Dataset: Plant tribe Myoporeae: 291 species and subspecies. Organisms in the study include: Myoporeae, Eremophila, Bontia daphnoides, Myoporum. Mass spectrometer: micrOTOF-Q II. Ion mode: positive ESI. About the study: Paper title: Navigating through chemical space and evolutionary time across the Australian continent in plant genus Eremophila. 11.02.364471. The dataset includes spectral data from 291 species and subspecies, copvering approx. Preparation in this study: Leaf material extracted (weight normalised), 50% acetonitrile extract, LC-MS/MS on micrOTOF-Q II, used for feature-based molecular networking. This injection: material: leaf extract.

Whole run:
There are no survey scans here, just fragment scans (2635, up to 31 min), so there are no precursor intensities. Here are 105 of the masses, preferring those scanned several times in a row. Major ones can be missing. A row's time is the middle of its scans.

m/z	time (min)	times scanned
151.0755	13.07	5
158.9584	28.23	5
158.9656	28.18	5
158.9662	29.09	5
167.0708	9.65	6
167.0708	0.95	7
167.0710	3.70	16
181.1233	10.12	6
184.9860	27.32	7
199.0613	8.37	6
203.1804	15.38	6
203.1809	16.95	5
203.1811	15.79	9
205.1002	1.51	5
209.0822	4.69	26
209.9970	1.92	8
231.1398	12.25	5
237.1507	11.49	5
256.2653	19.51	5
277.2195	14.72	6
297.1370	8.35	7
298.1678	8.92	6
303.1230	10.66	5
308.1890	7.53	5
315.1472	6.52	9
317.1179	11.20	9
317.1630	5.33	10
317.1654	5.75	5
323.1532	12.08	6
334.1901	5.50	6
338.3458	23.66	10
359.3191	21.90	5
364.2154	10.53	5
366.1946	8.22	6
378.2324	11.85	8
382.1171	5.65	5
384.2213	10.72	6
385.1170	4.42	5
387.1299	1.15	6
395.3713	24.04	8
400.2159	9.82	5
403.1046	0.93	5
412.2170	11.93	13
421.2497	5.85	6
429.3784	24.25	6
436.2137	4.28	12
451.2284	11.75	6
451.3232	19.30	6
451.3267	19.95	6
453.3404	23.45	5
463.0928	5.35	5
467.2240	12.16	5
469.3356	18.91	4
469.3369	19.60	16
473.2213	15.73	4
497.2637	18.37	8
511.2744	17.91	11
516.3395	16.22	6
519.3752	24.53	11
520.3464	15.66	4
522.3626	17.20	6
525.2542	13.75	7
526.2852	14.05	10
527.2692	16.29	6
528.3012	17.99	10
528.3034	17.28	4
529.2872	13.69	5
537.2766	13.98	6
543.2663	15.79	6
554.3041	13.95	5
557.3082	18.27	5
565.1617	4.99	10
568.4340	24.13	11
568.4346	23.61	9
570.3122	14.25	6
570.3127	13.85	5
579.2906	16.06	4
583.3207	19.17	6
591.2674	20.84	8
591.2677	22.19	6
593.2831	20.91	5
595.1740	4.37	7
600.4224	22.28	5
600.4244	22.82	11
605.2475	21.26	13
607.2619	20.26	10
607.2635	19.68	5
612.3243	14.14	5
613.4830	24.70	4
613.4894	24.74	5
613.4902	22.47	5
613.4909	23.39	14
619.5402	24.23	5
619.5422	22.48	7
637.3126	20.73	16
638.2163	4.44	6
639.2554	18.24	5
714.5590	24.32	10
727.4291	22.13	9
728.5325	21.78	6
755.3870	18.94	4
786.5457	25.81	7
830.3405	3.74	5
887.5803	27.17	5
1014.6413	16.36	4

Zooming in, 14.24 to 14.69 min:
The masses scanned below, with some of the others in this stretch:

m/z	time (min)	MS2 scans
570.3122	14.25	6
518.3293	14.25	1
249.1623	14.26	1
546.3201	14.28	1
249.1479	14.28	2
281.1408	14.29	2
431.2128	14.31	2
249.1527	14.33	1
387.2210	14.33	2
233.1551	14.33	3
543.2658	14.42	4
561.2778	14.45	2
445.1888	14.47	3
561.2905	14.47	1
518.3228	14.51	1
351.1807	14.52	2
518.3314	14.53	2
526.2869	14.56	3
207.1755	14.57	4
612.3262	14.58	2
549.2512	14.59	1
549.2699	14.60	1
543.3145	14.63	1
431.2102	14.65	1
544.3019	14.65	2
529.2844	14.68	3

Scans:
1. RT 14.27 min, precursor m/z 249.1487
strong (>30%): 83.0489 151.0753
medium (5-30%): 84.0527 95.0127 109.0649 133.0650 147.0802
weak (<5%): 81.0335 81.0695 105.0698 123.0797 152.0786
C15H21O3+; most likely C15H20O3 as [M+H]+. No structure assigned. Confidence 0.93.
Ranked candidates for C15H20O3 [M+H]+: Dehydrongaione, CC(C)=CC(=O)CC1(C)CCC(c2ccoc2)O1 24% | 1-(furan-3-yl)-4,8-dimethylnon-7-ene-1,6-dione, CC(C)=CC(=O)CC(C)CCC(=O)c1ccoc1 8% | CC(C)=CC(=O)C1C(C)CCC1(O)c1ccoc1 7% | something else 61%
Annotated peaks: 81.0335 C5H5O+ (C10H16O2 lost) | 83.0489 C5H7O+ (C10H14O2 lost) | 95.0127 C5H3O2+ (C10H18O lost) | 109.0649 C7H9O+ (C8H12O2 lost) | 123.0797 C8H11O+ (C7H10O2 lost) | 133.0650 C9H9O+ (C6H12O2 lost) | 147.0802 C10H11O+ (C5H10O2 lost) | 151.0753 C9H11O2+ (C6H10O lost)

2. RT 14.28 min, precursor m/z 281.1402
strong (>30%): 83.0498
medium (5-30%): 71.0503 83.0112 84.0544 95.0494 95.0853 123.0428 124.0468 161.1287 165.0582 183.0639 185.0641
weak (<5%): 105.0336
C15H21O5+; most likely C15H20O5 as [M+H]+. No structure assigned. Confidence 0.80.
Annotated peaks: 71.0503 C4H7O+ | 83.0112 C4H3O2+ (C11H18O3 lost) | 83.0498 C5H7O+ (C10H14O4 lost) | 95.0494 C6H7O+ (C9H14O4 lost) | 95.0853 C7H11+ (C8H10O5 lost) | 105.0336 C7H5O+ (C8H16O4 lost) | 123.0428 C7H7O2+ (C8H14O3 lost) | 183.0639 C9H11O4+ (C6H10O lost)

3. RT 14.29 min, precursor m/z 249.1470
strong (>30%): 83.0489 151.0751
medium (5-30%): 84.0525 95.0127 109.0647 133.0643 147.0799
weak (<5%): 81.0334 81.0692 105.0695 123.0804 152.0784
C15H21O3+; most likely C15H20O3 as [M+H]+. No structure assigned. Confidence 0.93.
Ranked candidates for C15H20O3 [M+H]+: Dehydrongaione, CC(C)=CC(=O)CC1(C)CCC(c2ccoc2)O1 24% | 1-(furan-3-yl)-4,8-dimethylnon-7-ene-1,6-dione, CC(C)=CC(=O)CC(C)CCC(=O)c1ccoc1 8% | CC(C)=CC(=O)C1C(C)CCC1(O)c1ccoc1 7% | something else 61%
Annotated peaks: 81.0334 C5H5O+ (C10H16O2 lost) | 83.0489 C5H7O+ (C10H14O2 lost) | 95.0127 C5H3O2+ (C10H18O lost) | 105.0695 C8H9+ (C7H12O3 lost) | 109.0647 C7H9O+ (C8H12O2 lost) | 133.0643 C9H9O+ (C6H12O2 lost) | 147.0799 C10H11O+ (C5H10O2 lost) | 151.0751 C9H11O2+ (C6H10O lost)

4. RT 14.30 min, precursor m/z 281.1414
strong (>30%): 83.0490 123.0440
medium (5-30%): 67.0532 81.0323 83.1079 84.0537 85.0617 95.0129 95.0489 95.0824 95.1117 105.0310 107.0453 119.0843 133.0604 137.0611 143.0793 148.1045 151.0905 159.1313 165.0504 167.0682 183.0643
C15H21O5+; most likely C15H20O5 as [M+H]+. No structure assigned. Confidence 0.79.
Annotated peaks: 67.0532 C5H7+ | 81.0323 C5H5O+ | 83.0490 C5H7O+ (C10H14O4 lost) | 95.0129 C5H3O2+ (C10H18O3 lost) | 95.0489 C6H7O+ (C9H14O4 lost) | 119.0843 C9H11+ (C6H10O5 lost) | 123.0440 C7H7O2+ (C8H14O3 lost) | 167.0682 C9H11O3+ (C6H10O2 lost) | 183.0643 C9H11O4+ (C6H10O lost)

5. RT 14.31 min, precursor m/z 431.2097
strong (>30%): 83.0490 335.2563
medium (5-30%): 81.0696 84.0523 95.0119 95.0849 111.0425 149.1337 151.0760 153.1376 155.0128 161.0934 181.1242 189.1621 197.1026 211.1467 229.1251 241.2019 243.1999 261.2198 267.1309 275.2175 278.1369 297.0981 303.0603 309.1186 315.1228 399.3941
Best ion formula, uncertain: C24H31O7+. Confidence 0.55.
Annotated peaks: 81.0696 C6H9+ | 83.0490 C5H7O+ | 95.0119 C5H3O2+ | 95.0849 C7H11+ | 111.0425 C6H7O2+ | 151.0760 C9H11O2+ | 189.1621 C14H21+ | 197.1026 C7H17O6+ | 211.1467 C16H19+ | 297.0981 C14H17O7+ (C10H14 lost) | 315.1228 C18H19O5+ (C6H12O2 lost)

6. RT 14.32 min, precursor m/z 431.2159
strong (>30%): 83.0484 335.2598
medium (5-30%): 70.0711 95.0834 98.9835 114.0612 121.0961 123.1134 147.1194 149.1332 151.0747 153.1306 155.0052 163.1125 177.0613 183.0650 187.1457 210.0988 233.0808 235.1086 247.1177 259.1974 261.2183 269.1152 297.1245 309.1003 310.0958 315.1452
By mass alone: 149.1332 C11H17+.

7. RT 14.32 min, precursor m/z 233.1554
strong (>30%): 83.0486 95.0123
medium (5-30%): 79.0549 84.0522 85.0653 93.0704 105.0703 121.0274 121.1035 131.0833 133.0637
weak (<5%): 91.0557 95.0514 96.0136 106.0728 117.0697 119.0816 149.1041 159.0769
Composition C15H21O2+; not identified further. Confidence 1.00.
Annotated peaks: 79.0549 C6H7+ (C9H14O2 lost) | 83.0486 C5H7O+ (C10H14O lost) | 85.0653 C5H9O+ (C10H12O lost) | 93.0704 C7H9+ (C8H12O2 lost) | 95.0123 C5H3O2+ (C10H18 lost) | 105.0703 C8H9+ (C7H12O2 lost) | 121.0274 C7H5O2+ (C8H16 lost) | 133.0637 C9H9O+ (C6H12O lost)

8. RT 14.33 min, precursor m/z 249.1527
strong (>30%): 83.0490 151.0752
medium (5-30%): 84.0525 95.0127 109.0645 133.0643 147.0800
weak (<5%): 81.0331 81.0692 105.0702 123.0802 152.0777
C15H21O3+; most likely C15H20O3 as [M+H]+. No structure assigned. Confidence 0.86.
Ranked candidates for C15H20O3 [M+H]+: Dehydrongaione, CC(C)=CC(=O)CC1(C)CCC(c2ccoc2)O1 15% | 1-(furan-3-yl)-4,8-dimethylnon-7-ene-1,6-dione, CC(C)=CC(=O)CC(C)CCC(=O)c1ccoc1 15% | CC(C)=CC(=O)C1C(C)CCC1(O)c1ccoc1 5% | something else 65%
Annotated peaks: 81.0331 C5H5O+ (C10H16O2 lost) | 83.0490 C5H7O+ (C10H14O2 lost) | 95.0127 C5H3O2+ (C10H18O lost) | 109.0645 C7H9O+ (C8H12O2 lost) | 133.0643 C9H9O+ (C6H12O2 lost) | 147.0800 C10H11O+ (C5H10O2 lost) | 151.0752 C9H11O2+ (C6H10O lost)

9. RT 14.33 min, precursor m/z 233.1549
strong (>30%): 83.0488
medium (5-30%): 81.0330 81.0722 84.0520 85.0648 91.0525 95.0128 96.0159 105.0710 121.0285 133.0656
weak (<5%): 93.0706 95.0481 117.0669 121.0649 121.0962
Composition C15H21O2+; not identified further. Confidence 1.00.
Annotated peaks: 81.0330 C5H5O+ (C10H16O lost) | 83.0488 C5H7O+ (C10H14O lost) | 85.0648 C5H9O+ (C10H12O lost) | 91.0525 C7H7+ (C8H14O2 lost) | 95.0128 C5H3O2+ (C10H18 lost) | 95.0481 C6H7O+ (C9H14O lost) | 105.0710 C8H9+ (C7H12O2 lost) | 121.0285 C7H5O2+ (C8H16 lost) | 133.0656 C9H9O+ (C6H12O lost)

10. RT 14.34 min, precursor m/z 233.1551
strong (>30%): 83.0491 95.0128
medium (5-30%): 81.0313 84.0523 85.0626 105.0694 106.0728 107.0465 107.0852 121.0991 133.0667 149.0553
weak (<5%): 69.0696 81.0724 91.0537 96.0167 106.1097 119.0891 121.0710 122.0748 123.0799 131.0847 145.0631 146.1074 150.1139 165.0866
Composition C15H21O2+; not identified further. Confidence 1.00.
Annotated peaks: 69.0696 C5H9+ (C10H12O2 lost) | 83.0491 C5H7O+ (C10H14O lost) | 95.0128 C5H3O2+ (C10H18 lost) | 105.0694 C8H9+ (C7H12O2 lost) | 107.0852 C8H11+ (C7H10O2 lost) | 123.0799 C8H11O+ (C7H10O lost) | 131.0847 C10H11+ (C5H10O2 lost)

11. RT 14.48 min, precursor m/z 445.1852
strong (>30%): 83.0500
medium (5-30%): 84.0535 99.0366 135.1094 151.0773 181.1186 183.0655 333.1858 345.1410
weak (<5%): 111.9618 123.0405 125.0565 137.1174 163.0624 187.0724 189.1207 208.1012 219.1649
Best ion formula, uncertain: C22H30NaO8+. Confidence 0.66.
Annotated peaks: 83.0500 C5H7O+ | 125.0565 C5H10NaO2+ | 181.1186 C9H18NaO2+ | 183.0655 C9H11O4+ | 187.0724 C10H12NaO2+

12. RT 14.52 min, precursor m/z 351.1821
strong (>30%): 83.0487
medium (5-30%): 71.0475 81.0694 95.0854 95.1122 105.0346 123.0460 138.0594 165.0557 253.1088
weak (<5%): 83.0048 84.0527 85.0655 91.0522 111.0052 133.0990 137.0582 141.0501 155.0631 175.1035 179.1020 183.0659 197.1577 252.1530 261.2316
Best ion formula, uncertain: C19H27O6+. Confidence 0.70.
Annotated peaks: 71.0475 C4H7O+ | 81.0694 C6H9+ | 83.0487 C5H7O+ | 95.0854 C7H11+ | 105.0346 C7H5O+ | 165.0557 C9H9O3+ (C10H18O3 lost) | 253.1088 C13H17O5+ (C6H10O lost)

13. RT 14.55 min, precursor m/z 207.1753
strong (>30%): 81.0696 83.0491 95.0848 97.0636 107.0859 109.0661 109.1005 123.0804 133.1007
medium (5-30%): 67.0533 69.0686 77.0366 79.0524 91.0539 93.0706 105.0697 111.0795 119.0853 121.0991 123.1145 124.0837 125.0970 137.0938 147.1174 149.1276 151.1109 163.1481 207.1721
Composition C14H23O+; not identified further. Confidence 1.00.
Annotated peaks: 67.0533 C5H7+ (C9H16O lost) | 69.0686 C5H9+ (C9H14O lost) | 81.0696 C6H9+ (C8H14O lost) | 83.0491 C5H7O+ (C9H16 lost) | 91.0539 C7H7+ (C7H16O lost) | 93.0706 C7H9+ (C7H14O lost) | 95.0848 C7H11+ (C7H12O lost) | 97.0636 C6H9O+ (C8H14 lost) | 105.0697 C8H9+ (C6H14O lost) | 107.0859 C8H11+ (C6H12O lost) | 109.1005 C8H13+ (C6H10O lost) | 111.0795 C7H11O+ (C7H12 lost) | 119.0853 C9H11+ (C5H12O lost) | 123.0804 C8H11O+ (C6H12 lost) | 125.0970 C8H13O+ (C6H10 lost) | 133.1007 C10H13+ (C4H10O lost) | 147.1174 C11H15+ (C3H8O lost) | 151.1109 C10H15O+ (C4H8 lost) | 163.1481 C12H19+ (C2H4O lost) | 207.1721 precursor

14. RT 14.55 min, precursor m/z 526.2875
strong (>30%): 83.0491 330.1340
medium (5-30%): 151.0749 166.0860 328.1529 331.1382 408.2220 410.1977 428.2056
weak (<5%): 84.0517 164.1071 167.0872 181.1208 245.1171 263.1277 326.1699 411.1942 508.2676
Candidate ion formulas, none certain: C27H44NO7S+ 0.42.

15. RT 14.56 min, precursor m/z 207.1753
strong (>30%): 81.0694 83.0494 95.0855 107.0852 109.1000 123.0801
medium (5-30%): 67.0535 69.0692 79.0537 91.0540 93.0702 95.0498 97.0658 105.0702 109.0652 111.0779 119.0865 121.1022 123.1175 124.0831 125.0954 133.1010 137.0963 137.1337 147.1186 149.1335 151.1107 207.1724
Composition C14H23O+; not identified further. Confidence 1.00.
Annotated peaks: 67.0535 C5H7+ (C9H16O lost) | 69.0692 C5H9+ (C9H14O lost) | 79.0537 C6H7+ (C8H16O lost) | 81.0694 C6H9+ (C8H14O lost) | 83.0494 C5H7O+ (C9H16 lost) | 91.0540 C7H7+ (C7H16O lost) | 93.0702 C7H9+ (C7H14O lost) | 95.0498 C6H7O+ (C8H16 lost) | 95.0855 C7H11+ (C7H12O lost) | 97.0658 C6H9O+ (C8H14 lost) | 105.0702 C8H9+ (C6H14O lost) | 107.0852 C8H11+ (C6H12O lost) | 109.0652 C7H9O+ (C7H14 lost) | 109.1000 C8H13+ (C6H10O lost) | 119.0865 C9H11+ (C5H12O lost) | 121.1022 C9H13+ (C5H10O lost) | 123.0801 C8H11O+ (C6H12 lost) | 123.1175 C9H15+ (C5H8O lost) | 125.0954 C8H13O+ (C6H10 lost) | 133.1010 C10H13+ (C4H10O lost) | 137.0963 C9H13O+ (C5H10 lost) | 137.1337 C10H17+ (C4H6O lost) | 149.1335 C11H17+ (C3H6O lost) | 151.1107 C10H15O+ (C4H8 lost) | 207.1724 precursor

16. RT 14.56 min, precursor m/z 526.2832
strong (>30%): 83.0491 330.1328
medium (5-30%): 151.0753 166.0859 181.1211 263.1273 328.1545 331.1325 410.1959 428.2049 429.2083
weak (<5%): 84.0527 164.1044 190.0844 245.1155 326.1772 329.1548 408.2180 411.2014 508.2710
Candidate ion formulas, none certain: C30H40NO7+ 0.78. The first would be C30H39NO7 as [M+H]+. If C30H40NO7+: fragments: 508.2710 C30H38NO6+, 428.2049 C24H30NO6+, 410.1959 C24H28NO5+, 330.1328 C18H20NO5+, 328.1545 C19H22NO4+, 263.1273 C15H19O4+, 245.1155 C15H17O3+, 181.1211 C11H17O2+, 166.0859 C9H12NO2+, 151.0753 C9H11O2+, 83.0491 C5H7O+.

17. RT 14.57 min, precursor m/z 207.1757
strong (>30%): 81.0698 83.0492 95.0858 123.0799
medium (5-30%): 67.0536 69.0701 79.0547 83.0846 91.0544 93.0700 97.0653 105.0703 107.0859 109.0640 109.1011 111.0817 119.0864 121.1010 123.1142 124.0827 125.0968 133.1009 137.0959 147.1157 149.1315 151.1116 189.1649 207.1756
Composition C14H23O+; not identified further. Confidence 1.00.
Annotated peaks: 67.0536 C5H7+ (C9H16O lost) | 69.0701 C5H9+ (C9H14O lost) | 79.0547 C6H7+ (C8H16O lost) | 81.0698 C6H9+ (C8H14O lost) | 83.0492 C5H7O+ (C9H16 lost) | 83.0846 C6H11+ (C8H12O lost) | 91.0544 C7H7+ (C7H16O lost) | 93.0700 C7H9+ (C7H14O lost) | 95.0858 C7H11+ (C7H12O lost) | 97.0653 C6H9O+ (C8H14 lost) | 105.0703 C8H9+ (C6H14O lost) | 107.0859 C8H11+ (C6H12O lost) | 109.0640 C7H9O+ (C7H14 lost) | 109.1011 C8H13+ (C6H10O lost) | 111.0817 C7H11O+ (C7H12 lost) | 119.0864 C9H11+ (C5H12O lost) | 121.1010 C9H13+ (C5H10O lost) | 123.0799 C8H11O+ (C6H12 lost) | 125.0968 C8H13O+ (C6H10 lost) | 133.1009 C10H13+ (C4H10O lost) | 137.0959 C9H13O+ (C5H10 lost) | 147.1157 C11H15+ (C3H8O lost) | 149.1315 C11H17+ (C3H6O lost) | 151.1116 C10H15O+ (C4H8 lost) | 189.1649 C14H21+ (H2O lost) | 207.1756 precursor

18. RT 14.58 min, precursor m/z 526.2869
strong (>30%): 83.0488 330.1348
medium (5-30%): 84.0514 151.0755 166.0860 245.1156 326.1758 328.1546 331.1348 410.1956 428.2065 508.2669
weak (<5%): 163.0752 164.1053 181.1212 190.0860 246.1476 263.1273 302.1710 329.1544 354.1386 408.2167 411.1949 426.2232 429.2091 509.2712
Candidate ion formulas, none certain: C27H44NO7S+ 0.47.

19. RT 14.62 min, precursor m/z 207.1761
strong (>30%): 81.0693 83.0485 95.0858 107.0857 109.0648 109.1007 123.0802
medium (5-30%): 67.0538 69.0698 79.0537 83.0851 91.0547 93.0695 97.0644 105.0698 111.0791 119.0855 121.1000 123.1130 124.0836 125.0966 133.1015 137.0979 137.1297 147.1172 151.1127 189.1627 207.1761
Composition C14H23O+; not identified further. Confidence 1.00.
Annotated peaks: 67.0538 C5H7+ (C9H16O lost) | 69.0698 C5H9+ (C9H14O lost) | 79.0537 C6H7+ (C8H16O lost) | 81.0693 C6H9+ (C8H14O lost) | 83.0485 C5H7O+ (C9H16 lost) | 83.0851 C6H11+ (C8H12O lost) | 91.0547 C7H7+ (C7H16O lost) | 93.0695 C7H9+ (C7H14O lost) | 95.0858 C7H11+ (C7H12O lost) | 97.0644 C6H9O+ (C8H14 lost) | 105.0698 C8H9+ (C6H14O lost) | 107.0857 C8H11+ (C6H12O lost) | 109.0648 C7H9O+ (C7H14 lost) | 109.1007 C8H13+ (C6H10O lost) | 111.0791 C7H11O+ (C7H12 lost) | 119.0855 C9H11+ (C5H12O lost) | 121.1000 C9H13+ (C5H10O lost) | 123.0802 C8H11O+ (C6H12 lost) | 125.0966 C8H13O+ (C6H10 lost) | 133.1015 C10H13+ (C4H10O lost) | 147.1172 C11H15+ (C3H8O lost) | 151.1127 C10H15O+ (C4H8 lost) | 189.1627 C14H21+ (H2O lost) | 207.1761 precursor

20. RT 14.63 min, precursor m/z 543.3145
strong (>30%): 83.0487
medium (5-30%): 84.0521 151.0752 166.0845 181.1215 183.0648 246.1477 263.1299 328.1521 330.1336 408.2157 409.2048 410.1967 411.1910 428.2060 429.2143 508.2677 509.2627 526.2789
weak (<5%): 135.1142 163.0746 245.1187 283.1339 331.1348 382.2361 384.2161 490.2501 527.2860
Candidate ion formulas, none certain: C27H47N2O7S+ 0.13.

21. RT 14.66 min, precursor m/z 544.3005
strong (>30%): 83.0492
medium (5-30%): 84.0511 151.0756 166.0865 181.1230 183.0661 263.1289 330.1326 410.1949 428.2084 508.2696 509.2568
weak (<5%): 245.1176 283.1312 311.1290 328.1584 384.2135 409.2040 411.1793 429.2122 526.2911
Candidate ion formulas, none certain: C27H46NO8S+ 0.13.

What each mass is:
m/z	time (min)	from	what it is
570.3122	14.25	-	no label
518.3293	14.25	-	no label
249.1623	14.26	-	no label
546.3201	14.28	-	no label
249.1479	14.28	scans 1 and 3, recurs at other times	probably C15H20O3 [M+H]+ (perhaps background, or a peak's tail)
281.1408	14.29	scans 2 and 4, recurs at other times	probably C15H20O5 [M+H]+ (perhaps background, or a peak's tail)
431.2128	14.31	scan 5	tentatively C24H31O7+
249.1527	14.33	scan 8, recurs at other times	probably C15H20O3 [M+H]+ (perhaps background, or a peak's tail)
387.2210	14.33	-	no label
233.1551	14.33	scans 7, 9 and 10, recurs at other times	C15H21O2+ (perhaps background, or a peak's tail)
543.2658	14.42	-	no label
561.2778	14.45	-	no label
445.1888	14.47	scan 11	tentatively C22H30NaO8+
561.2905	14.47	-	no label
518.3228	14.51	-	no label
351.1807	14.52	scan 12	tentatively C19H27O6+
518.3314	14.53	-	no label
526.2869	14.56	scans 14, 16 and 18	no label
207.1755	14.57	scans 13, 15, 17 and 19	C14H23O+
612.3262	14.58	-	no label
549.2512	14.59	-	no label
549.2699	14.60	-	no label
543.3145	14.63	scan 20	no label
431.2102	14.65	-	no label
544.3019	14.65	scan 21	no label
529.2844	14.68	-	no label